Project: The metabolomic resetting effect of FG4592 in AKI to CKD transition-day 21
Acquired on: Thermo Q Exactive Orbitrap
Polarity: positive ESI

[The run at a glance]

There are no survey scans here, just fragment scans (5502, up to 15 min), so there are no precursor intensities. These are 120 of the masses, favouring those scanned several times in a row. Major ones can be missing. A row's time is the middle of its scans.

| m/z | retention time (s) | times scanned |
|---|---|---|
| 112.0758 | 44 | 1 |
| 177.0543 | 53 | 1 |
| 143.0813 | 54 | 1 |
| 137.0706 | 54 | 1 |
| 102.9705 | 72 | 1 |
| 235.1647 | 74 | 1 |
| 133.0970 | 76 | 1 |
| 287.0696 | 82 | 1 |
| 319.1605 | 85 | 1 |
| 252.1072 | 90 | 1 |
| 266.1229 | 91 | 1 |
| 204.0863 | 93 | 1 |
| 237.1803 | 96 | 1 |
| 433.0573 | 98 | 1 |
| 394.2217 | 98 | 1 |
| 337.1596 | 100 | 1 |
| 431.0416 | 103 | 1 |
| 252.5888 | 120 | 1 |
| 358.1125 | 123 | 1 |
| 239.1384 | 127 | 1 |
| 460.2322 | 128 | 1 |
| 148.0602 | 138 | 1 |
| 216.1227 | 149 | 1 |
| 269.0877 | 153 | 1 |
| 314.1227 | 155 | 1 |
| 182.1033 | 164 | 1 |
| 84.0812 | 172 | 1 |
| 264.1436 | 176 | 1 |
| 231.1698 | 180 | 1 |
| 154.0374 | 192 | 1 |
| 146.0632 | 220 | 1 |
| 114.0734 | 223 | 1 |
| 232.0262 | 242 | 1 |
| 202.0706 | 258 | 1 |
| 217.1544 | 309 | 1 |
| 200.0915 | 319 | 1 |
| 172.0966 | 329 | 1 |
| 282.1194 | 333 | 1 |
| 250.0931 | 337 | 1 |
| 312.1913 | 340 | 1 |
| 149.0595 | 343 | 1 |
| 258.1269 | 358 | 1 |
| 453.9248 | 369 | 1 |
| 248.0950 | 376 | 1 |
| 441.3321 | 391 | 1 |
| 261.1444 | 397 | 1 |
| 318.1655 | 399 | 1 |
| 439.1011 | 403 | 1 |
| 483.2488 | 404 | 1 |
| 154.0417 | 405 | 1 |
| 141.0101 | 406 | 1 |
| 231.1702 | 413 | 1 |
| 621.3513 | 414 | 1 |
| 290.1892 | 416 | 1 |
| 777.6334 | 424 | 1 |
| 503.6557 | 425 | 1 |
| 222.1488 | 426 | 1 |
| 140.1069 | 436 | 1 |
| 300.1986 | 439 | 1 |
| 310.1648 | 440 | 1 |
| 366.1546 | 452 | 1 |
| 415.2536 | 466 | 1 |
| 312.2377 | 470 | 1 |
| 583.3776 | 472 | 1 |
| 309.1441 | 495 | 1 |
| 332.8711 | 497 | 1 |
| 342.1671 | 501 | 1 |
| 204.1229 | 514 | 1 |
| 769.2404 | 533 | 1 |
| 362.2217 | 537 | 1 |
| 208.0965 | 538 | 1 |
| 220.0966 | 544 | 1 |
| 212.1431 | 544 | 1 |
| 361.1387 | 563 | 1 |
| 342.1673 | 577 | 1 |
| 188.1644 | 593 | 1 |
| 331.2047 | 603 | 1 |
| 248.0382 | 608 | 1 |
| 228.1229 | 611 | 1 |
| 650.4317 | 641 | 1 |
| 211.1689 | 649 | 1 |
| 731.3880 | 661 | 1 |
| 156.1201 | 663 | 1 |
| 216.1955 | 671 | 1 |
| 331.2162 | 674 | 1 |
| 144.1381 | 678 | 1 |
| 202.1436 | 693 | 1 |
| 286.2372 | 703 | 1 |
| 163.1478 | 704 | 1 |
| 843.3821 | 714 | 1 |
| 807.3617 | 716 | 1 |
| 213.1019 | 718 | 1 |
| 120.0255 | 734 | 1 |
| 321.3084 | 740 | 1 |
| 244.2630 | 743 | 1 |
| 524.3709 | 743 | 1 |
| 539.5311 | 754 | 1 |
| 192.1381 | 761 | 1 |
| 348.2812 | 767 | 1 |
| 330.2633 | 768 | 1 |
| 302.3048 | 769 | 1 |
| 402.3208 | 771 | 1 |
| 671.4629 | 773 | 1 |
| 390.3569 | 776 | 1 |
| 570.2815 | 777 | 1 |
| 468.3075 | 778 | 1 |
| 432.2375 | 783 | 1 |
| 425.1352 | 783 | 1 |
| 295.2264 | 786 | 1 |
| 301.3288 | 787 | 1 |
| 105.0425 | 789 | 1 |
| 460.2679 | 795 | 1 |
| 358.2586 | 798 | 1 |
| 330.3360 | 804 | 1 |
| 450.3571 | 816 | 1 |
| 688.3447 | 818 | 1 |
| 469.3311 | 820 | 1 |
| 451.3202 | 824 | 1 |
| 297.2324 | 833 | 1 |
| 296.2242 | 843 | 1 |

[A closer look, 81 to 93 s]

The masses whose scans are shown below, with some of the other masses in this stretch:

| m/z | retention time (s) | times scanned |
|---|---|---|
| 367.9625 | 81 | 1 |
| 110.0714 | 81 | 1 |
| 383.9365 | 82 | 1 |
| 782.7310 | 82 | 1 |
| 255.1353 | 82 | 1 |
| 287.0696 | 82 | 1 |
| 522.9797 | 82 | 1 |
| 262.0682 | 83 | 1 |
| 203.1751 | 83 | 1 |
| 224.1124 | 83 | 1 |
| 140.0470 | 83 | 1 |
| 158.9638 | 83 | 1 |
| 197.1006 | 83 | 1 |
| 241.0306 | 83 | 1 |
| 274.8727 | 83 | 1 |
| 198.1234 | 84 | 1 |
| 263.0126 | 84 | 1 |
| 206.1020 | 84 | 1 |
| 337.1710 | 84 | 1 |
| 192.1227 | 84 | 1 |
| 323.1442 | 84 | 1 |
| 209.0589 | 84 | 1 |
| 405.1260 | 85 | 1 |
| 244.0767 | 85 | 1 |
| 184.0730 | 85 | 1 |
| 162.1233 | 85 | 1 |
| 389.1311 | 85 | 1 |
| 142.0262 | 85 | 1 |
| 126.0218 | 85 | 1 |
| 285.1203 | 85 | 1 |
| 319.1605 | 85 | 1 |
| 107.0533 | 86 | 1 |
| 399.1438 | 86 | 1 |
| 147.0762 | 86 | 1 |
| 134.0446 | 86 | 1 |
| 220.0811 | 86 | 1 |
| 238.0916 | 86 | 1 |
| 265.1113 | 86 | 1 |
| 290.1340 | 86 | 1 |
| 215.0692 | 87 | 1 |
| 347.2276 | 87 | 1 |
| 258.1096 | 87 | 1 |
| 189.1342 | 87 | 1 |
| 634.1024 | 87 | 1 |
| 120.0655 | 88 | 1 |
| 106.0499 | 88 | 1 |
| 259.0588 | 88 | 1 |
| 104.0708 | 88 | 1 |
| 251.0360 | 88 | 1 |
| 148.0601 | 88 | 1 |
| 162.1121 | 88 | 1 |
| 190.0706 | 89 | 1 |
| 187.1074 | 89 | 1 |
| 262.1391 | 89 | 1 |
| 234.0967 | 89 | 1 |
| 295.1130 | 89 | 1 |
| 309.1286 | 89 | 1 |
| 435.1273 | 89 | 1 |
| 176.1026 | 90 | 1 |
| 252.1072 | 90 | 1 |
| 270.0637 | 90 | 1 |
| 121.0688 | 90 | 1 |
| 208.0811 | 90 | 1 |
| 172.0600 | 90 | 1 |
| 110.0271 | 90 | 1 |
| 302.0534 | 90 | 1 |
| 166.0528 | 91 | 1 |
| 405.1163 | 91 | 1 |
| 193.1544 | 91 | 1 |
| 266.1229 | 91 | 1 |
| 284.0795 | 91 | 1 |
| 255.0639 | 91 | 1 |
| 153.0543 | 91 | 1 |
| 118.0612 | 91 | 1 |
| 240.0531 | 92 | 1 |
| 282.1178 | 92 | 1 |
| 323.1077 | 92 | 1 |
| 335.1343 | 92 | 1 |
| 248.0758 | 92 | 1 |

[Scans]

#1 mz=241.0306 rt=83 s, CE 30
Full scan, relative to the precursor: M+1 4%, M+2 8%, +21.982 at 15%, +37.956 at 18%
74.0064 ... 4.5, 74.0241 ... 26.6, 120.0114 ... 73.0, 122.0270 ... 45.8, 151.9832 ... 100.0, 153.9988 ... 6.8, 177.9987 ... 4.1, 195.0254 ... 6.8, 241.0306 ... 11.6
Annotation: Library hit: Cystine; C6H12N2O4S2; [M+H]+; NC(CSSCC(N)C(=O)O)C(=O)O. (Carboxylic acids and derivatives).
Peak assignments:
m/z 74.0064 C2H4NS+ (loss of C4H9NO4S)
m/z 74.0241 C2H4NO2+ (loss of C4H9NO2S2)
m/z 120.0114 C3H6NO2S+ (loss of C3H7NO2S)
m/z 122.0270 C3H8NO2S+ (loss of C3H5NO2S)
m/z 151.9832 C3H6NO2S2+ (loss of C3H7NO2)
m/z 153.9988 C3H8NO2S2+ (loss of C3H5NO2)
m/z 177.9987 C5H8NO2S2+ (loss of CH5NO2)
m/z 195.0254 C5H11N2O2S2+ (loss of CH2O2)
m/z 241.0306 C6H13N2O4S2+ precursor

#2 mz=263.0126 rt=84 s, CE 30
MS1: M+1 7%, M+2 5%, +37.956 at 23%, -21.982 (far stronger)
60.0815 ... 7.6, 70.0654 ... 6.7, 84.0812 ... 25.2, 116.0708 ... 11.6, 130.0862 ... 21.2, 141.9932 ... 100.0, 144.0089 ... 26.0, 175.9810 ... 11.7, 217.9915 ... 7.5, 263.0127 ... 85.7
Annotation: Comes out with scan 1, and together they fit one molecule, C6H12N2O4S2, as [M+H]+ there and [M+Na]+ here. [M+Na]+ of C6H12N2O4S2, probably Cystine, NC(CSSCC(N)C(=O)O)C(=O)O. (p = 0.82). Likely class: Carboxylic acids and derivatives.
Possible structures for C6H12N2O4S2 [M+Na]+ (probability):
Cystine, NC(CSSCC(N)C(=O)O)C(=O)O: 82%
none of these: 18%
Peak assignments:
m/z 60.0815 C3H10N+
m/z 70.0654 C4H8N+ (loss of C2H4NNaO4S2)
m/z 84.0812 C5H10N+ (loss of CH2NNaO4S2)
m/z 116.0708 C5H10NO2+ (loss of CH2NNaO2S2)
m/z 130.0862 C6H12NO2+ (loss of NNaO2S2)
m/z 141.9932 C3H5NNaO2S+ (loss of C3H7NO2S)
m/z 144.0089 C3H7NNaO2S+ (loss of C3H5NO2S)
m/z 175.9810 C3H7NNaO2S2+ (loss of C3H5NO2)
m/z 217.9915 C5H9NNaO3S2+ (loss of CH3NO)
m/z 263.0127 C6H12N2NaO4S2+ precursor

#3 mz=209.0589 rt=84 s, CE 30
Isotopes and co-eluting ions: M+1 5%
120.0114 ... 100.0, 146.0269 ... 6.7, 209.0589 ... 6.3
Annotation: [M+H]+ of C6H12N2O4S, probably Lanthionine, NC(CSCC(N)C(=O)O)C(=O)O. (p = 0.77). Likely class: Carboxylic acids and derivatives.
Possible structures for C6H12N2O4S [M+H]+ (probability):
Lanthionine, NC(CSCC(N)C(=O)O)C(=O)O: 77%
NC=C(CSCC(N)C(=O)O)OO: 4%
none of these: 19%
Peak assignments:
m/z 120.0114 C3H6NO2S+ (loss of C3H7NO2)
m/z 146.0269 C5H8NO2S+ (loss of CH5NO2)
m/z 209.0589 C6H13N2O4S+ precursor

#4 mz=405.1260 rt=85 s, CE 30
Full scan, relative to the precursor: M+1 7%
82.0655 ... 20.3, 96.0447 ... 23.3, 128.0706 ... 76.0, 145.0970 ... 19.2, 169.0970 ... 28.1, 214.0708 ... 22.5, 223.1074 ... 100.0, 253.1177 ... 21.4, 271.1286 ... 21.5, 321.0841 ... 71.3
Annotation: Small ions: 145.0970 C6H13N2O2+, 128.0706 C6H10NO2+, 96.0447 C5H6NO+, 82.0655 C5H8N+. Ranked ion formulas (unconfirmed): C17H22N2NaO8+, score 0.27. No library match.

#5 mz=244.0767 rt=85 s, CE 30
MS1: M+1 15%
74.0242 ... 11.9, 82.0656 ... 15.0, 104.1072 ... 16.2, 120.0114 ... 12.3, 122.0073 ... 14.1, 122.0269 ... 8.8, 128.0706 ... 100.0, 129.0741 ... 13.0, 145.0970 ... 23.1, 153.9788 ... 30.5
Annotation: Best ion formula, uncertain: C6H16N2O6P+. The selected precursor is its M+1 isotope peak. (p = 0.63)

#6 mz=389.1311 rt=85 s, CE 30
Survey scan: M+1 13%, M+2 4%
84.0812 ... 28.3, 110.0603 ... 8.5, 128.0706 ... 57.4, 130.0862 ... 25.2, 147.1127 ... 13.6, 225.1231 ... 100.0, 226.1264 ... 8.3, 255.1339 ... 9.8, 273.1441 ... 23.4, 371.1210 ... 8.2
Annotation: Likely formula C12H25N2O10P ([M+H]+, ion C12H26N2O10P+). (p = 0.82).
Peak assignments:
m/z 84.0812 C5H10N+
m/z 110.0603 C6H8NO+
m/z 128.0706 C6H10NO2+
m/z 130.0862 C6H12NO2+
m/z 147.1127 C6H15N2O2+
m/z 225.1231 C11H17N2O3+
m/z 371.1210 C12H24N2O9P+ (loss of H2O)

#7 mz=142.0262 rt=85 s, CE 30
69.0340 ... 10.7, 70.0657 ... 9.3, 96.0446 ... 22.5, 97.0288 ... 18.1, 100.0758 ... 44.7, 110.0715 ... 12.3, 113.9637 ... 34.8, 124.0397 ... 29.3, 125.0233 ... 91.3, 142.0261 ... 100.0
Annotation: Best ion formula, uncertain: C2H9NO4P+. A better scan would help confirm this.

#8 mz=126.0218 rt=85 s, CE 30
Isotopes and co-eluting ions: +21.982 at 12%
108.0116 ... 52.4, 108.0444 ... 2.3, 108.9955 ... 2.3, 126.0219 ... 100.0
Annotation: C2H7NO3S, seen as [M+H]+; assigned to Taurine, NCCS(=O)(=O)O. (p = 0.96). Likely class: Organic sulfonic acids and derivatives.
Possible structures for C2H7NO3S [M+H]+ (probability):
Taurine, NCCS(=O)(=O)O: 96%
none of these: 4%
Peak assignments:
m/z 108.0116 C2H6NO2S+ (loss of H2O)
m/z 108.9955 C2H5O3S+ (loss of NH3)
m/z 126.0219 C2H8NO3S+ precursor

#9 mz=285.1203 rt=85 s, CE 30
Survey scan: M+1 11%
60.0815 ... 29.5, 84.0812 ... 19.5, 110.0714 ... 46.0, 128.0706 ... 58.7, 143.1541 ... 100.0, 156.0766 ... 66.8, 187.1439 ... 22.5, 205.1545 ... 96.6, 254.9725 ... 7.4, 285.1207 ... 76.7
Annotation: Precursor loses HPO3 to 205.1545, H3PO4 to 187.1439. Small ions: 156.0766 C6H10N3O2+, 143.1541 C8H19N2+, 128.0706 C6H10NO2+, 110.0714 C5H8N3+, 84.0812 C5H10N+, 60.0815 C3H10N+. Commonly read as 110.0714 (histidine immonium), 84.0812 (lysine or pipecolate immonium), though other structures fit. Formula: undetermined. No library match.

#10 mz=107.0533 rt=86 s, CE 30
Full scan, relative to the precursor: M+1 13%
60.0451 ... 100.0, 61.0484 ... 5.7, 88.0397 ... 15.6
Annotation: [M+H]+ of C3H7NO3, probably SERINE, NC(CO)C(=O)O. (p = 0.84) Likely class: Carboxylic acids and derivatives. The selected precursor is its M+1 isotope peak.

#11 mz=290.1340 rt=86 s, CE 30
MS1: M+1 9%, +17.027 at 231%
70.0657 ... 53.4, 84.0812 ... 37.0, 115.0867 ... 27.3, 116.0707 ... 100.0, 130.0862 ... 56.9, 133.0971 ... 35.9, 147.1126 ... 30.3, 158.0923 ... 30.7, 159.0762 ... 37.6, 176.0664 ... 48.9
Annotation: Likely formula C11H19N3O6 ([M+H]+, ion C11H20N3O6+). (p = 0.89).
Peak assignments:
m/z 70.0657 C4H8N+
m/z 84.0812 C5H10N+
m/z 115.0867 C5H11N2O+ (loss of C6H9NO5)
m/z 116.0707 C5H10NO2+ (loss of C6H10N2O4)
m/z 130.0862 C6H12NO2+ (loss of C5H8N2O4)
m/z 133.0971 C5H13N2O2+ (loss of C6H7NO4)
m/z 147.1126 C6H15N2O2+ (loss of C5H5NO4)
m/z 158.0923 C6H12N3O2+ (loss of C5H8O4)
m/z 159.0762 C6H11N2O3+ (loss of C5H9NO3)
m/z 176.0664 C5H10N3O4+ (loss of C6H10O2)

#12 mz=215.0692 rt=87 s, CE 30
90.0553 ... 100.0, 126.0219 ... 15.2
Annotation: Best ion formula, uncertain: C5H15N2O5S+. This ion alone may not settle the call. (p = 0.57).
Peak assignments:
m/z 90.0553 C3H8NO2+ (loss of C2H7NO3S)
m/z 126.0219 C2H8NO3S+ (loss of C3H7NO2)

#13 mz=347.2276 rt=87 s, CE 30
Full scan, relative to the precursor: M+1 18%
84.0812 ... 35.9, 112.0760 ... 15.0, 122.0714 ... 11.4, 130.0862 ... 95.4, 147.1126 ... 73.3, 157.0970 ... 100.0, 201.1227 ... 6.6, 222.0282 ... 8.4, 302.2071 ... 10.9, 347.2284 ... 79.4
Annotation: Precursor loses CH3NO to 302.2071. Small ions: 147.1126 C6H15N2O2+, 130.0862 C6H12NO2+, 122.0714 C6H8N3+, 112.0760 C6H10NO+, 84.0812 C5H10N+. Commonly read as 84.0812 (lysine or pipecolate immonium), though other structures fit. Ranked ion formulas (unconfirmed): C15H31N4O5+, score 0.11. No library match.

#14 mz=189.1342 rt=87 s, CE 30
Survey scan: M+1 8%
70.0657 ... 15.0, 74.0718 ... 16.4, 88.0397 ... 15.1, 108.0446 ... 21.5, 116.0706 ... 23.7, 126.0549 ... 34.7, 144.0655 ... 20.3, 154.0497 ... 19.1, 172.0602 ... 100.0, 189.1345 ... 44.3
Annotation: Likely formula C7H16N4O2 ([M+H]+, ion C7H17N4O2+).

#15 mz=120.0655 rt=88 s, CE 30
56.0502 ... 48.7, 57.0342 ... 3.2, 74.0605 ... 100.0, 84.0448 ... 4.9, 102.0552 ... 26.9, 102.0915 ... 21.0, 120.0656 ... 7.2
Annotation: Likely formula C4H9NO3 ([M+H]+, ion C4H10NO3+). (p = 1.00). Likely class: Carboxylic acids and derivatives.
Possible structures for C4H9NO3 [M+H]+ (probability):
threonine, CC(O)C(N)C(=O)O: 16%
none of these: 84%
Peak assignments:
m/z 56.0502 C3H6N+ (loss of CH2O2 + H2O)
m/z 74.0605 C3H8NO+ (loss of CH2O2)
m/z 84.0448 C4H6NO+ (loss of 2 H2O)
m/z 102.0552 C4H8NO2+ (loss of H2O)
m/z 120.0656 C4H10NO3+ precursor

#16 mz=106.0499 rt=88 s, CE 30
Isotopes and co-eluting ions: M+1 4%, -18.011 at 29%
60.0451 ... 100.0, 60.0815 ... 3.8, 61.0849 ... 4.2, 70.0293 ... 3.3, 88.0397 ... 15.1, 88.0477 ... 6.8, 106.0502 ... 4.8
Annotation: [M+H]+ of C3H7NO3, probably SERINE, NC(CO)C(=O)O. (p = 0.82). Likely class: Carboxylic acids and derivatives.
Possible structures for C3H7NO3 [M+H]+ (probability):
SERINE, NC(CO)C(=O)O: 82%
none of these: 18%
Peak assignments:
m/z 60.0451 C2H6NO+ (loss of CH2O2)
m/z 88.0397 C3H6NO2+ (loss of H2O)
m/z 106.0502 C3H8NO3+ precursor

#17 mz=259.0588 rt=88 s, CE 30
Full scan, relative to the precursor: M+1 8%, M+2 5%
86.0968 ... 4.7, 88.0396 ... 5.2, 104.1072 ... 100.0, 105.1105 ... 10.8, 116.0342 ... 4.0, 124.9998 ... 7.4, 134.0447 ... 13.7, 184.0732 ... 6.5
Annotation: Ranked ion formulas (unconfirmed): C6H15N2O7S+, score 0.81. Under C6H15N2O7S+: peaks explained: 134.0447 C4H8NO4+, 104.1072 C5H14NO+, 88.0396 C3H6NO2+, 86.0968 C5H12N+. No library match.

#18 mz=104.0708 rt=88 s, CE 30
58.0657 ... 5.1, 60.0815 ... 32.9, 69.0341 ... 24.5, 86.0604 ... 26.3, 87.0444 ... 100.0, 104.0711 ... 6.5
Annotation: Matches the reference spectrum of gamma-Aminobutyric acid. Formula C4H9NO2, ion [M+H]+, structure NCCCC(=O)O. Class: Carboxylic acids and derivatives.
Peak assignments:
m/z 60.0815 C3H10N+ (loss of CO2)
m/z 69.0341 C4H5O+ (loss of H2O + NH3)
m/z 86.0604 C4H8NO+ (loss of H2O)
m/z 87.0444 C4H7O2+ (loss of NH3)
m/z 104.0711 C4H10NO2+ precursor

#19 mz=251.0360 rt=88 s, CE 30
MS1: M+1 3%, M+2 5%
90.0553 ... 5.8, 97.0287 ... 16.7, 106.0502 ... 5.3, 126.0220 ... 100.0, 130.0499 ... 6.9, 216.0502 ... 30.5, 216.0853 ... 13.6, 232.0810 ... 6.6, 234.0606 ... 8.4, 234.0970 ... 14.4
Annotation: Comes out with scan 8, and the two masses fit one molecule, C2H7NO3S, as [M+H]+ there and [2M+H]+ here. [2M+H]+ of C2H7NO3S, probably Taurine, NCCS(=O)(=O)O. This ion alone may not settle the call. (p = 0.79).
Peak assignments:
m/z 90.0553 C3H8NO2+
m/z 106.0502 C3H8NO3+
m/z 126.0220 C2H8NO3S+ (loss of C2H7NO3S)

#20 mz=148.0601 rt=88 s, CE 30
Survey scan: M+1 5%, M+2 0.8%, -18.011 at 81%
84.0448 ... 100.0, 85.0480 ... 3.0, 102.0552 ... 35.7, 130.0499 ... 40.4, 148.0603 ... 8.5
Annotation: glutamic acid, C5H9NO4, [M+H]+, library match (level 2). SMILES NC(CCC(=O)O)C(=O)O. Belongs to Organic acids and derivatives / Carboxylic acids and derivatives.
Peak assignments:
m/z 84.0448 C4H6NO+ (loss of CH2O2 + H2O)
m/z 102.0552 C4H8NO2+ (loss of CH2O2)
m/z 130.0499 C5H8NO3+ (loss of H2O)
m/z 148.0603 C5H10NO4+ precursor

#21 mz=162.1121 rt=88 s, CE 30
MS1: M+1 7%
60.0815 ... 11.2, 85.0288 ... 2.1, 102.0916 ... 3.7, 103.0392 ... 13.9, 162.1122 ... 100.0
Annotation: Ion formula C7H16NO3+; adduct and structure open. (p = 1.00).
Peak assignments:
m/z 60.0815 C3H10N+ (loss of C4H6O3)
m/z 85.0288 C4H5O2+
m/z 102.0916 C5H12NO+ (loss of C2H4O2)
m/z 103.0392 C4H7O3+ (loss of C3H9N)
m/z 162.1122 C7H16NO3+ precursor

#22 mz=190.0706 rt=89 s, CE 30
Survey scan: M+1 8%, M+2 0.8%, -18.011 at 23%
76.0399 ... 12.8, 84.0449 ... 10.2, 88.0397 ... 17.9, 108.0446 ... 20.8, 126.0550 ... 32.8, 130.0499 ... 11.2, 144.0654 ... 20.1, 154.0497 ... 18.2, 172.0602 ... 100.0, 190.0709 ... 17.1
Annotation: Likely formula C7H11NO5 ([M+H]+, ion C7H12NO5+). (p = 0.84).
Peak assignments:
m/z 76.0399 C2H6NO2+ (loss of C5H6O3)
m/z 84.0449 C4H6NO+ (loss of C3H6O4)
m/z 88.0397 C3H6NO2+ (loss of C4H6O3)
m/z 108.0446 C6H6NO+
m/z 126.0550 C6H8NO2+ (loss of CH2O2 + H2O)
m/z 130.0499 C5H8NO3+ (loss of C2H4O2)
m/z 144.0654 C6H10NO3+ (loss of CH2O2)
m/z 154.0497 C7H8NO3+ (loss of 2 H2O)
m/z 172.0602 C7H10NO4+ (loss of H2O)
m/z 190.0709 C7H12NO5+ precursor

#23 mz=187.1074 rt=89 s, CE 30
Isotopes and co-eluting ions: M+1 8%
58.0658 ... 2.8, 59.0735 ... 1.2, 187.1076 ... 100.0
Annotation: Likely formula C8H15N2O3 ([M]+, ion C8H15N2O3+). (p = 0.84).
Possible structures for C8H15N2O3 [M]+ (probability):
C[N+](C)(C)N1C(=O)CCC1C(=O)O (in silico): 17%
none of these: 83%
Peak assignments:
m/z 58.0658 C3H8N+ (loss of C5H7NO3)
m/z 187.1076 C8H15N2O3+ precursor

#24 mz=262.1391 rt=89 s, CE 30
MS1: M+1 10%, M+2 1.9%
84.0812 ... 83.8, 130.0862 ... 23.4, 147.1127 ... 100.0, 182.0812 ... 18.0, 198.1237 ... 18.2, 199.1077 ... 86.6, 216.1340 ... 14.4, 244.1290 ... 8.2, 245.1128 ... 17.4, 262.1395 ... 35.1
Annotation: [M+H]+ of C10H19N3O5; a weak lead is N6-beta-Aspartyllysine, NC(CCCCNC(=O)CC(N)C(=O)O)C(=O)O or something close to it. (p = 0.50). Likely class: Carboxylic acids and derivatives.
Possible structures for C10H19N3O5 [M+H]+ (probability):
N6-beta-Aspartyllysine, NC(CCCCNC(=O)CC(N)C(=O)O)C(=O)O: 39%
none of these: 61%
Peak assignments:
m/z 84.0812 C5H10N+ (loss of C5H10N2O5)
m/z 130.0862 C6H12NO2+ (loss of C4H8N2O3)
m/z 147.1127 C6H15N2O2+ (loss of C4H5NO3)
m/z 182.0812 C9H12NO3+
m/z 198.1237 C9H16N3O2+ (loss of CH2O2 + H2O)
m/z 199.1077 C9H15N2O3+ (loss of CH5NO2)
m/z 216.1340 C9H18N3O3+ (loss of CH2O2)
m/z 244.1290 C10H18N3O4+ (loss of H2O)
m/z 245.1128 C10H17N2O5+ (loss of NH3)
m/z 262.1395 C10H20N3O5+ precursor

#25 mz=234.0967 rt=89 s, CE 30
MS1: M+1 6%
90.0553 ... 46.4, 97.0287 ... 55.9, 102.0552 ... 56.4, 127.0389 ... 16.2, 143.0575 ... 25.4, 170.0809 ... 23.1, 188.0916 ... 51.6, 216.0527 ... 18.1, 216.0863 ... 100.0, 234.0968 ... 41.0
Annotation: Ion formula C9H16NO6+; adduct and structure open. (p = 1.00). Likely class: Carboxylic acids and derivatives.
Peak assignments:
m/z 90.0553 C3H8NO2+ (loss of C6H8O4)
m/z 97.0287 C5H5O2+ (loss of C4H11NO4)
m/z 102.0552 C4H8NO2+ (loss of C5H8O4)
m/z 127.0389 C6H7O3+ (loss of C3H9NO3)
m/z 170.0809 C8H12NO3+ (loss of CH2O2 + H2O)
m/z 188.0916 C8H14NO4+ (loss of CH2O2)
m/z 216.0863 C9H14NO5+ (loss of H2O)
m/z 234.0968 C9H16NO6+ precursor

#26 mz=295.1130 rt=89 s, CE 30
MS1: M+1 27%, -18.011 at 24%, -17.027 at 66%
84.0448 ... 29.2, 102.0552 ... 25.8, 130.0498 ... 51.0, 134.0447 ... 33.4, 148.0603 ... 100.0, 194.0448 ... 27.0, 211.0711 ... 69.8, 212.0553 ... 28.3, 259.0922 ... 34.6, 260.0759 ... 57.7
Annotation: Appears at about the same time as scan 20, and the two masses fit one molecule, C5H9NO4, as [M+H]+ there and [2M+H]+ here. The ion is then C10H19N2O8+.
Peak assignments:
m/z 84.0448 C4H6NO+
m/z 102.0552 C4H8NO2+ (loss of C6H11NO6)
m/z 130.0498 C5H8NO3+ (loss of C5H11NO5)
m/z 134.0447 C4H8NO4+ (loss of C6H11NO4)
m/z 148.0603 C5H10NO4+ (loss of C5H9NO4)
m/z 194.0448 C9H8NO4+
m/z 211.0711 C9H11N2O4+
m/z 212.0553 C9H10NO5+
m/z 259.0922 C10H15N2O6+ (loss of 2 H2O)
m/z 260.0759 C10H14NO7+ (loss of H2O + NH3)

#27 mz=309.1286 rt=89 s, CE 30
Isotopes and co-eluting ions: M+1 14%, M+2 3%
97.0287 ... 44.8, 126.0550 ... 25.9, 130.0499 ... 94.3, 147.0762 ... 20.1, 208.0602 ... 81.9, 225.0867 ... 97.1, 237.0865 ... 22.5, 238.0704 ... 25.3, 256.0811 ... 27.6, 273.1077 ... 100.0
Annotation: Likely formula C11H20N2O8 ([M+H]+, ion C11H21N2O8+). (p = 0.98). Likely class: Carboxylic acids and derivatives.
Possible structures for C11H20N2O8 [M+H]+ (probability):
NC(=O)CCC(NCC(=O)C(O)C(O)C(O)CO)C(=O)O: 45%
NC(=O)CCC(NC(C=O)C(O)C(O)C(O)CO)C(=O)O (in silico): 3%
none of these: 52%
Peak assignments:
m/z 97.0287 C5H5O2+
m/z 126.0550 C6H8NO2+ (loss of C5H13NO6)
m/z 130.0499 C5H8NO3+ (loss of C6H13NO5)
m/z 147.0762 C5H11N2O3+ (loss of C6H10O5)
m/z 208.0602 C10H10NO4+
m/z 225.0867 C10H13N2O4+
m/z 237.0865 C11H13N2O4+
m/z 256.0811 C11H14NO6+ (loss of 2 H2O + NH3)
m/z 273.1077 C11H17N2O6+ (loss of 2 H2O)

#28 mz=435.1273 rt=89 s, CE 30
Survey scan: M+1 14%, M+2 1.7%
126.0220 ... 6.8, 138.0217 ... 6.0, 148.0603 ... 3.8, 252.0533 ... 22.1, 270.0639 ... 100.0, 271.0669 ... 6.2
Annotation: Ranked ion formulas (unconfirmed): C15H24N4O9P+, score 0.83. If right, neutral C15H23N4O9P, [M+H]+. Under C15H24N4O9P+: assigned product ions: 270.0639 C10H13N3O4P+, 252.0533 C10H11N3O3P+. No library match.

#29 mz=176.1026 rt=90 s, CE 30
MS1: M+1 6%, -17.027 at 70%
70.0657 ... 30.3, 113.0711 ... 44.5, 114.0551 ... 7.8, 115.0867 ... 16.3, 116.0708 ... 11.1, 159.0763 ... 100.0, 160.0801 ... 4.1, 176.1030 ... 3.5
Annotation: Level 2: Citrulline | C6H13N3O3 | [M+H]+ | N=C(O)NCCCC(N)C(=O)O. Compound class: Organic acids and derivatives / Carboxylic acids and derivatives.
Peak assignments:
m/z 70.0657 C4H8N+ (loss of C2H6N2O3)
m/z 113.0711 C5H9N2O+ (loss of CH5NO2)
m/z 114.0551 C5H8NO2+ (loss of CH6N2O)
m/z 115.0867 C5H11N2O+ (loss of CH3NO2)
m/z 116.0708 C5H10NO2+ (loss of CH4N2O)
m/z 159.0763 C6H11N2O3+ (loss of NH3)
m/z 176.1030 C6H14N3O3+ precursor

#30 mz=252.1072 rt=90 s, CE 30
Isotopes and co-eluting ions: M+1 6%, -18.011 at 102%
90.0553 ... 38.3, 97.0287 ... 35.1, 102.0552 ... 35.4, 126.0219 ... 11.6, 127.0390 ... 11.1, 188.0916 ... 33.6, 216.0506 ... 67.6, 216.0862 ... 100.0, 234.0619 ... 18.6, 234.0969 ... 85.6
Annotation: Likely formula C9H17NO7 ([M+H]+, ion C9H18NO7+). (p = 0.95). Likely class: Carboxylic acids and derivatives.
Possible structures for C9H17NO7 [M+H]+ (probability):
N-(1-Deoxy-1-fructosyl)alanine, CC(NCC1(O)OC(CO)C(O)C1O)C(=O)O: 17%
N-(1-deoxy-fructopyranos-1-yl)-alanine betaine, CC(NCC1(O)OCC(O)C(O)C1O)C(=O)O: 11%
CC(NCC(=O)C(O)C(O)C(O)CO)C(=O)O: 6%
CC(NC(C=O)C(O)C(O)C(O)CO)C(=O)O: 4%
CC(NC1(CO)OCC(O)C(O)C1O)C(=O)O: 4%
none of these: 58%
Peak assignments:
m/z 90.0553 C3H8NO2+ (loss of C6H10O5)
m/z 97.0287 C5H5O2+
m/z 102.0552 C4H8NO2+ (loss of C5H10O5)
m/z 127.0390 C6H7O3+
m/z 188.0916 C8H14NO4+ (loss of CH2O2 + H2O)
m/z 216.0862 C9H14NO5+ (loss of 2 H2O)
m/z 234.0969 C9H16NO6+ (loss of H2O)

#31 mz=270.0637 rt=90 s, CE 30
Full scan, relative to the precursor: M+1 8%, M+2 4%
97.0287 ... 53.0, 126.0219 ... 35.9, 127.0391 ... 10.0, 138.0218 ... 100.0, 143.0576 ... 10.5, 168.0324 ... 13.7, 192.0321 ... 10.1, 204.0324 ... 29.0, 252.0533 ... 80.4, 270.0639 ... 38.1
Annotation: Ion formula C8H16NO7S+; adduct and structure open. (p = 1.00). Likely class: Organic sulfonic acids and derivatives.
Peak assignments:
m/z 97.0287 C5H5O2+
m/z 126.0219 C2H8NO3S+ (loss of C6H8O4)
m/z 127.0391 C6H7O3+
m/z 138.0218 C3H8NO3S+ (loss of C5H8O4)
m/z 168.0324 C4H10NO4S+ (loss of C4H6O3)
m/z 192.0321 C6H10NO4S+ (loss of C2H6O3)
m/z 204.0324 C7H10NO4S+
m/z 252.0533 C8H14NO6S+ (loss of H2O)
m/z 270.0639 C8H16NO7S+ precursor

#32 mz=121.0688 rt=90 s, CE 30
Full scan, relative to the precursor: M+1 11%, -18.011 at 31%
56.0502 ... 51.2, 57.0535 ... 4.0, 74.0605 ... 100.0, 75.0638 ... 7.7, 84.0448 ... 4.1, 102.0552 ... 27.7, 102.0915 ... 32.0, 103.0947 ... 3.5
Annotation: Likely formula C4H9NO3 ([M+H]+, ion C4H10NO3+). (p = 0.93) Likely class: Carboxylic acids and derivatives. The selected precursor is its M+1 isotope peak.

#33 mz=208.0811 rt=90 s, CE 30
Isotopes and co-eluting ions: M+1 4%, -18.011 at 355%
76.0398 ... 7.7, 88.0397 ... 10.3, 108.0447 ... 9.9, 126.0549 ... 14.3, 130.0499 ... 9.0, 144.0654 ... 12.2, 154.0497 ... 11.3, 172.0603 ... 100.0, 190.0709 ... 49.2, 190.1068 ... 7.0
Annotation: Likely formula C7H13NO6 ([M+H]+, ion C7H14NO6+). (p = 0.97). Likely class: Carboxylic acids and derivatives.
Peak assignments:
m/z 76.0398 C2H6NO2+ (loss of C5H8O4)
m/z 88.0397 C3H6NO2+ (loss of C4H8O4)
m/z 108.0447 C6H6NO+
m/z 126.0549 C6H8NO2+
m/z 130.0499 C5H8NO3+ (loss of C2H6O3)
m/z 144.0654 C6H10NO3+ (loss of CH2O2 + H2O)
m/z 154.0497 C7H8NO3+ (loss of 3 H2O)
m/z 172.0603 C7H10NO4+ (loss of 2 H2O)
m/z 190.0709 C7H12NO5+ (loss of H2O)

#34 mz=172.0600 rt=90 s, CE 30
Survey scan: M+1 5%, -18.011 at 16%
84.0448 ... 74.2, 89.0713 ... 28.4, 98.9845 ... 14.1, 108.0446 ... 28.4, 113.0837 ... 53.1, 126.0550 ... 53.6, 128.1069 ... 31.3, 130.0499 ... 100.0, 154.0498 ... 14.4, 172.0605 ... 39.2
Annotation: Elutes with scan 22, and the two masses fit one molecule, C7H11NO5, as [M+H]+ there and [M+H-H2O]+ here. The ion is then C7H10NO4+.
Peak assignments:
m/z 84.0448 C4H6NO+ (loss of C3H4O3)
m/z 108.0446 C6H6NO+ (loss of CH2O2 + H2O)
m/z 126.0550 C6H8NO2+ (loss of CH2O2)
m/z 130.0499 C5H8NO3+ (loss of C2H2O)
m/z 154.0498 C7H8NO3+ (loss of H2O)
m/z 172.0605 C7H10NO4+ precursor

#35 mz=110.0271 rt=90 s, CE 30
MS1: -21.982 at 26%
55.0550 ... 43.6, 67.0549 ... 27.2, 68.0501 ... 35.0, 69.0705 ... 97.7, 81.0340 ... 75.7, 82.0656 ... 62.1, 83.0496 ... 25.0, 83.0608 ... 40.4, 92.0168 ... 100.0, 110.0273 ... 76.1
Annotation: Best ion formula, uncertain: C2H8NO2S+. The call may need more than this one scan. Much of the strong signal is not assigned to this ion.

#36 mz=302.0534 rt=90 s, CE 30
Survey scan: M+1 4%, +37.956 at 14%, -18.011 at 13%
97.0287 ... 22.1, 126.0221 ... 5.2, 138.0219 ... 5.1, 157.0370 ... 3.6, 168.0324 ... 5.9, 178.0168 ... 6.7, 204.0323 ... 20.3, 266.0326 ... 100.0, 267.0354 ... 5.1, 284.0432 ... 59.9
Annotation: Likely formula C8H15NO9S ([M+H]+, ion C8H16NO9S+). (p = 0.93).
Possible structures for C8H15NO9S [M+H]+ (probability):
O=C(NCCS(=O)(=O)O)C1OC(O)C(O)C(O)C1O (in silico): 11%
none of these: 89%
Peak assignments:
m/z 97.0287 C5H5O2+
m/z 126.0221 C2H8NO3S+ (loss of C6H8O6)
m/z 138.0219 C3H8NO3S+ (loss of C5H8O6)
m/z 168.0324 C4H10NO4S+ (loss of C4H6O5)
m/z 178.0168 C5H8NO4S+ (loss of C3H8O5)
m/z 204.0323 C7H10NO4S+
m/z 266.0326 C8H12NO7S+ (loss of 2 H2O)
m/z 284.0432 C8H14NO8S+ (loss of H2O)

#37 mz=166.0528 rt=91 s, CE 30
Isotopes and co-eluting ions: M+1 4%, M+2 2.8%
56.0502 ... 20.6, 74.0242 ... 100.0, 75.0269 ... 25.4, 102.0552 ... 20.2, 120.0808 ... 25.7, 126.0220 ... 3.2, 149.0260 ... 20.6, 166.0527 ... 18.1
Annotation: [M+H]+ of Methionine sulfoxide (C5H11NO3S); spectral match. O=C(O)C(N)CCS(C)=O Regioisomers cannot be ruled out by MS2. Compound class: Organic acids and derivatives / Carboxylic acids and derivatives.
Peak assignments:
m/z 56.0502 C3H6N+ (loss of C2H6O3S)
m/z 74.0242 C2H4NO2+ (loss of C3H8OS)
m/z 102.0552 C4H8NO2+ (loss of CH4OS)
m/z 149.0260 C5H9O3S+ (loss of NH3)
m/z 166.0527 C5H12NO3S+ precursor

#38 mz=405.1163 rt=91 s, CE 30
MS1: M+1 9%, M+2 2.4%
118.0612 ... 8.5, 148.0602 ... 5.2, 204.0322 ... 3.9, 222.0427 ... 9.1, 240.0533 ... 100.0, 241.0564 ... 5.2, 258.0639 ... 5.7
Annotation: Ranked ion formulas (unconfirmed): C14H22N4O8P+, score 0.78. If right, neutral C14H21N4O8P, [M+H]+. Under C14H22N4O8P+: assigned product ions: 258.0639 C9H13N3O4P+, 240.0533 C9H11N3O3P+, 148.0602 C5H10NO4+, 118.0612 C3H8N3O2+. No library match.

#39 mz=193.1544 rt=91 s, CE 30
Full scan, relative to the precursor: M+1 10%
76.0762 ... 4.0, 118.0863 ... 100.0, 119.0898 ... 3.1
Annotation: Best ion formula, uncertain: C8H21N2O3+. This ion alone may not settle the call. (p = 0.77).
Peak assignments:
m/z 118.0863 C5H12NO2+ (loss of C3H9NO)

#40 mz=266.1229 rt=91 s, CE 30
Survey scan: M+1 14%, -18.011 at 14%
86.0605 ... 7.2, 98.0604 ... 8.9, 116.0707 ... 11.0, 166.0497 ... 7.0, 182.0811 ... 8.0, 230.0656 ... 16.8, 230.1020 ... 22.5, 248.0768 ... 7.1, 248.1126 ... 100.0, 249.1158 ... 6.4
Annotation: Likely formula C10H19NO7 ([M+H]+, ion C10H20NO7+). (p = 0.95). Likely class: Carboxylic acids and derivatives.
Possible structures for C10H19NO7 [M+H]+ (probability):
1-[(3-carboxypropyl)amino]-1-deoxy-fructofuranose, O=C(O)CCCNCC1(O)OC(CO)C(O)C1O: 30%
O=C(O)CCCNCC1(O)OCC(O)C(O)C1O: 9%
O=C(O)CCCNC1C(O)OC(CO)C(O)C1O: 6%
O=C(O)CCCNCC(=O)C(O)C(O)C(O)CO: 4%
O=C(O)CCCNCC1OC(O)(CO)C(O)C1O: 3%
none of these: 48%
Peak assignments:
m/z 86.0605 C4H8NO+ (loss of C6H12O6)
m/z 98.0604 C5H8NO+ (loss of C5H12O6)
m/z 116.0707 C5H10NO2+ (loss of C5H10O5)
m/z 166.0497 C8H8NO3+
m/z 182.0811 C9H12NO3+
m/z 230.1020 C10H16NO5+ (loss of 2 H2O)
m/z 248.1126 C10H18NO6+ (loss of H2O)

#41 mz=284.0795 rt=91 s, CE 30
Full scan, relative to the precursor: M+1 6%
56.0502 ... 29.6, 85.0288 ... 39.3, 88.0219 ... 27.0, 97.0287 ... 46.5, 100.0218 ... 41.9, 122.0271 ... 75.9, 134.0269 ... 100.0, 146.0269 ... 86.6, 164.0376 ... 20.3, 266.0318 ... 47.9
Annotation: Ion formula C9H18NO7S+; adduct and structure open. (p = 0.99).
Peak assignments:
m/z 56.0502 C3H6N+
m/z 85.0288 C4H5O2+ (loss of C5H13NO5S)
m/z 88.0219 C3H6NS+ (loss of C6H12O7)
m/z 97.0287 C5H5O2+
m/z 100.0218 C4H6NS+ (loss of C5H12O7)
m/z 122.0271 C3H8NO2S+ (loss of C6H10O5)
m/z 134.0269 C4H8NO2S+ (loss of C5H10O5)
m/z 146.0269 C5H8NO2S+ (loss of C4H10O5)
m/z 164.0376 C5H10NO3S+ (loss of C4H8O4)

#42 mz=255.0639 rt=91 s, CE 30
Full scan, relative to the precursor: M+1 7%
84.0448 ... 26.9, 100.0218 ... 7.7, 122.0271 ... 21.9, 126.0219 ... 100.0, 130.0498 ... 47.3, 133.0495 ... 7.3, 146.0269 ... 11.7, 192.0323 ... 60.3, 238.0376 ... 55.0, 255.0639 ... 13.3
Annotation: [M+H]+ of C7H14N2O6S, probably Glutaurine, NC(CCC(=O)NCCS(=O)(=O)O)C(=O)O. (p = 0.80). Likely class: Carboxylic acids and derivatives.
Possible structures for C7H14N2O6S [M+H]+ (probability):
Glutaurine, NC(CCC(=O)NCCS(=O)(=O)O)C(=O)O: 80%
none of these: 20%
Peak assignments:
m/z 84.0448 C4H6NO+ (loss of C3H9NO5S)
m/z 100.0218 C4H6NS+ (loss of C3H9NO6)
m/z 122.0271 C3H8NO2S+ (loss of C4H7NO4)
m/z 126.0219 C2H8NO3S+ (loss of C5H7NO3)
m/z 130.0498 C5H8NO3+ (loss of C2H7NO3S)
m/z 133.0495 C5H9O4+ (loss of C2H6N2O2S)
m/z 146.0269 C5H8NO2S+ (loss of C2H7NO4)
m/z 192.0323 C6H10NO4S+ (loss of CH5NO2)
m/z 238.0376 C7H12NO6S+ (loss of NH3)
m/z 255.0639 C7H15N2O6S+ precursor

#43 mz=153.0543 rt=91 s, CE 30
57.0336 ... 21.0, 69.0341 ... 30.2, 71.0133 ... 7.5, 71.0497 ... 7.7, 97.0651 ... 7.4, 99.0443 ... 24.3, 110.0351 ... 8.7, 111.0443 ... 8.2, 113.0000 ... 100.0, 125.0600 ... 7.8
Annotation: Ion formula C8H9O3+; adduct and structure open. Possibly formed in the source. The spectrum may be mixed.

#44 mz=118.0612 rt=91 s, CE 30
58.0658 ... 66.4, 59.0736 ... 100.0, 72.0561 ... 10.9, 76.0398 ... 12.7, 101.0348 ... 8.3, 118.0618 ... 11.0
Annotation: Likely formula C3H7N3O2 ([M+H]+, ion C3H8N3O2+). The spectrum may be mixed.

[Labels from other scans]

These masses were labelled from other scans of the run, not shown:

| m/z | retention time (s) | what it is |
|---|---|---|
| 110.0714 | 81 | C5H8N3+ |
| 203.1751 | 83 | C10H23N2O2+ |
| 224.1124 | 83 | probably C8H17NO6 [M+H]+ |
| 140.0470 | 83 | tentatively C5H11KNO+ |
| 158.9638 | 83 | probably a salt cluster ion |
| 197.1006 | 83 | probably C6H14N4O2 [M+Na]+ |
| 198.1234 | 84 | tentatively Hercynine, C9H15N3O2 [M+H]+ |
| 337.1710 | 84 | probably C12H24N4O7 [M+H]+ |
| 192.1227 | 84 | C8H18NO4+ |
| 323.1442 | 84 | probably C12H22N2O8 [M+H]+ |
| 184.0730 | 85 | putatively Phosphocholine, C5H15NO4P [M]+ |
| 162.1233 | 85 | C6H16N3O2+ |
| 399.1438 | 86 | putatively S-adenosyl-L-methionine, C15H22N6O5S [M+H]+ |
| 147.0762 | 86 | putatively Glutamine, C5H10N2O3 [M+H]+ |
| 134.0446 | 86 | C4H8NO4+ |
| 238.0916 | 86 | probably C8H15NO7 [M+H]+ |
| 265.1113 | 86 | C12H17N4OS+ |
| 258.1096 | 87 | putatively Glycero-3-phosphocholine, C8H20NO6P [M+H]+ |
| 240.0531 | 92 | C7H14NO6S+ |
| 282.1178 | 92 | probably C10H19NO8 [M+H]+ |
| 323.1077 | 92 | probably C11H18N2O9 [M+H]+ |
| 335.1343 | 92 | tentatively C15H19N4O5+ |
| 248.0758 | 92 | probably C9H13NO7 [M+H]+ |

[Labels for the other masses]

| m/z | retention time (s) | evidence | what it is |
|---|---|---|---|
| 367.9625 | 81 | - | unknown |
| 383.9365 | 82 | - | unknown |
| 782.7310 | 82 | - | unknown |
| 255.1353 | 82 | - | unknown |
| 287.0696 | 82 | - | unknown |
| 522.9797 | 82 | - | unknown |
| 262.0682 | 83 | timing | probably [M+K]+ of the molecule that gives 224.1124 (C8H17NO6) |
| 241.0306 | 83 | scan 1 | putatively Cystine, C6H12N2O4S2 [M+H]+ |
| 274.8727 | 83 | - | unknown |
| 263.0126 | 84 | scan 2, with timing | probably [M+Na]+ of the molecule that gives 241.0306 (putatively Cystine) |
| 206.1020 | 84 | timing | probably [M+H-H2O]+ of the molecule that gives 224.1124 (C8H17NO6) |
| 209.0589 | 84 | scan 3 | likely Lanthionine, C6H12N2O4S [M+H]+ |
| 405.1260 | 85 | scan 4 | unknown |
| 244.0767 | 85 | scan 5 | perhaps an isotope peak of C6H16N2O6P+ |
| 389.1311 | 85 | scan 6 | probably C12H25N2O10P [M+H]+ |
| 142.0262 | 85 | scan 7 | tentatively C2H9NO4P+ |
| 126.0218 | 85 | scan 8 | Taurine, C2H7NO3S [M+H]+ |
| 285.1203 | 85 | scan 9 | unknown |
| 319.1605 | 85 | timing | probably [M+H-H2O]+ of the molecule that gives 337.1710 (C12H24N4O7) |
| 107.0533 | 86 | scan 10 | perhaps an isotope peak of C3H8NO3+ |
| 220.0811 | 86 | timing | probably [M+H-H2O]+ of the molecule that gives 238.0916 (C8H15NO7) |
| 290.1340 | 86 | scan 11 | probably C11H19N3O6 [M+H]+ |
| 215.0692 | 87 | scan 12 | tentatively C5H15N2O5S+ |
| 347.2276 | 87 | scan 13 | unknown |
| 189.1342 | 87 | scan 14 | probably C7H16N4O2 [M+H]+ |
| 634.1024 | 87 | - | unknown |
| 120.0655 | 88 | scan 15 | probably C4H9NO3 [M+H]+ |
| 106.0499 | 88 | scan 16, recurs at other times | likely SERINE, C3H7NO3 [M+H]+ (perhaps background, or a peak's tail) |
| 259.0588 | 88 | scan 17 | unknown |
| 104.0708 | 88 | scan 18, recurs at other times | putatively gamma-Aminobutyric acid, C4H9NO2 [M+H]+ (perhaps background, or a peak's tail) |
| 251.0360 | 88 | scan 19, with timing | probably [2M+H]+ of the molecule that gives 126.0218 (Taurine) |
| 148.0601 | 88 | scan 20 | putatively glutamic acid, C5H9NO4 [M+H]+ |
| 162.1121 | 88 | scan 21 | C7H16NO3+ |
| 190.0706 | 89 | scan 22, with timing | probably [M+H-H2O]+ of the molecule that gives 208.0811 (C7H13NO6) |
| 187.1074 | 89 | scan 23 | probably C8H15N2O3 [M]+ |
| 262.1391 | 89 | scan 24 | tentatively N6-beta-Aspartyllysine or an isomer, C10H19N3O5 [M+H]+ |
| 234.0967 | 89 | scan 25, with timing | probably [M+H-H2O]+ of the molecule that gives 252.1072 (C9H17NO7) |
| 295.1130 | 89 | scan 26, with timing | probably [2M+H]+ of the molecule that gives 148.0601 (putatively glutamic acid) |
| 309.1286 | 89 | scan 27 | probably C11H20N2O8 [M+H]+ |
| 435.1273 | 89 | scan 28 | unknown |
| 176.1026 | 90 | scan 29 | putatively Citrulline, C6H13N3O3 [M+H]+ |
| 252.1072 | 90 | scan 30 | probably C9H17NO7 [M+H]+ |
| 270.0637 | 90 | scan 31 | C8H16NO7S+ |
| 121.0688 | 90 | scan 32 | perhaps an isotope peak of C4H10NO3+ |
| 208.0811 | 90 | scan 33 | probably C7H13NO6 [M+H]+ |
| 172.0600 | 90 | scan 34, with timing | probably [M+H-2H2O]+ of the molecule that gives 208.0811 (C7H13NO6) |
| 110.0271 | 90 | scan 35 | tentatively C2H8NO2S+ (the spectrum may be mixed) |
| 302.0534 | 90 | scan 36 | probably C8H15NO9S [M+H]+ |
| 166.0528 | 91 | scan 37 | putatively Methionine sulfoxide, C5H11NO3S [M+H]+ |
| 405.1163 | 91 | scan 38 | unknown |
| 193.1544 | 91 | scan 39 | tentatively C8H21N2O3+ |
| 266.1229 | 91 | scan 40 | probably C10H19NO7 [M+H]+ |
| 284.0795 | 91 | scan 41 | C9H18NO7S+ |
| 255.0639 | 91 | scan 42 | likely Glutaurine, C7H14N2O6S [M+H]+ |
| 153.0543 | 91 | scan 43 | probably C8H9O3+ (the spectrum may be mixed) |
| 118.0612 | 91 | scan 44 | probably C3H7N3O2 [M+H]+ (the spectrum may be mixed) |

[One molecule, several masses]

- At 83 s, 3 masses probably come from one molecule, C8H17NO6: 224.1124 [M+H]+, 262.0682 [M+K]+ and 206.1020 [M+H-H2O]+.
- At 83 s, 2 masses probably come from one molecule, putatively Cystine (C6H12N2O4S2): 241.0306 [M+H]+ and 263.0126 [M+Na]+.
- At 84 s, 2 masses probably come from one molecule, C12H24N4O7: 337.1710 [M+H]+ and 319.1605 [M+H-H2O]+.
- At 85 s, 2 masses probably come from one molecule, Taurine (C2H7NO3S): 126.0218 [M+H]+ and 251.0360 [2M+H]+.
- At 86 s, 2 masses probably come from one molecule, C8H15NO7: 238.0916 [M+H]+ and 220.0811 [M+H-H2O]+.
- At 88 s, 2 masses probably come from one molecule, putatively glutamic acid (C5H9NO4): 148.0601 [M+H]+ and 295.1130 [2M+H]+.
- At 90 s, 2 masses probably come from one molecule, C9H17NO7: 252.1072 [M+H]+ and 234.0967 [M+H-H2O]+.
- At 90 s, 3 masses probably come from one molecule, C7H13NO6: 208.0811 [M+H]+, 190.0706 [M+H-H2O]+ and 172.0600 [M+H-2H2O]+.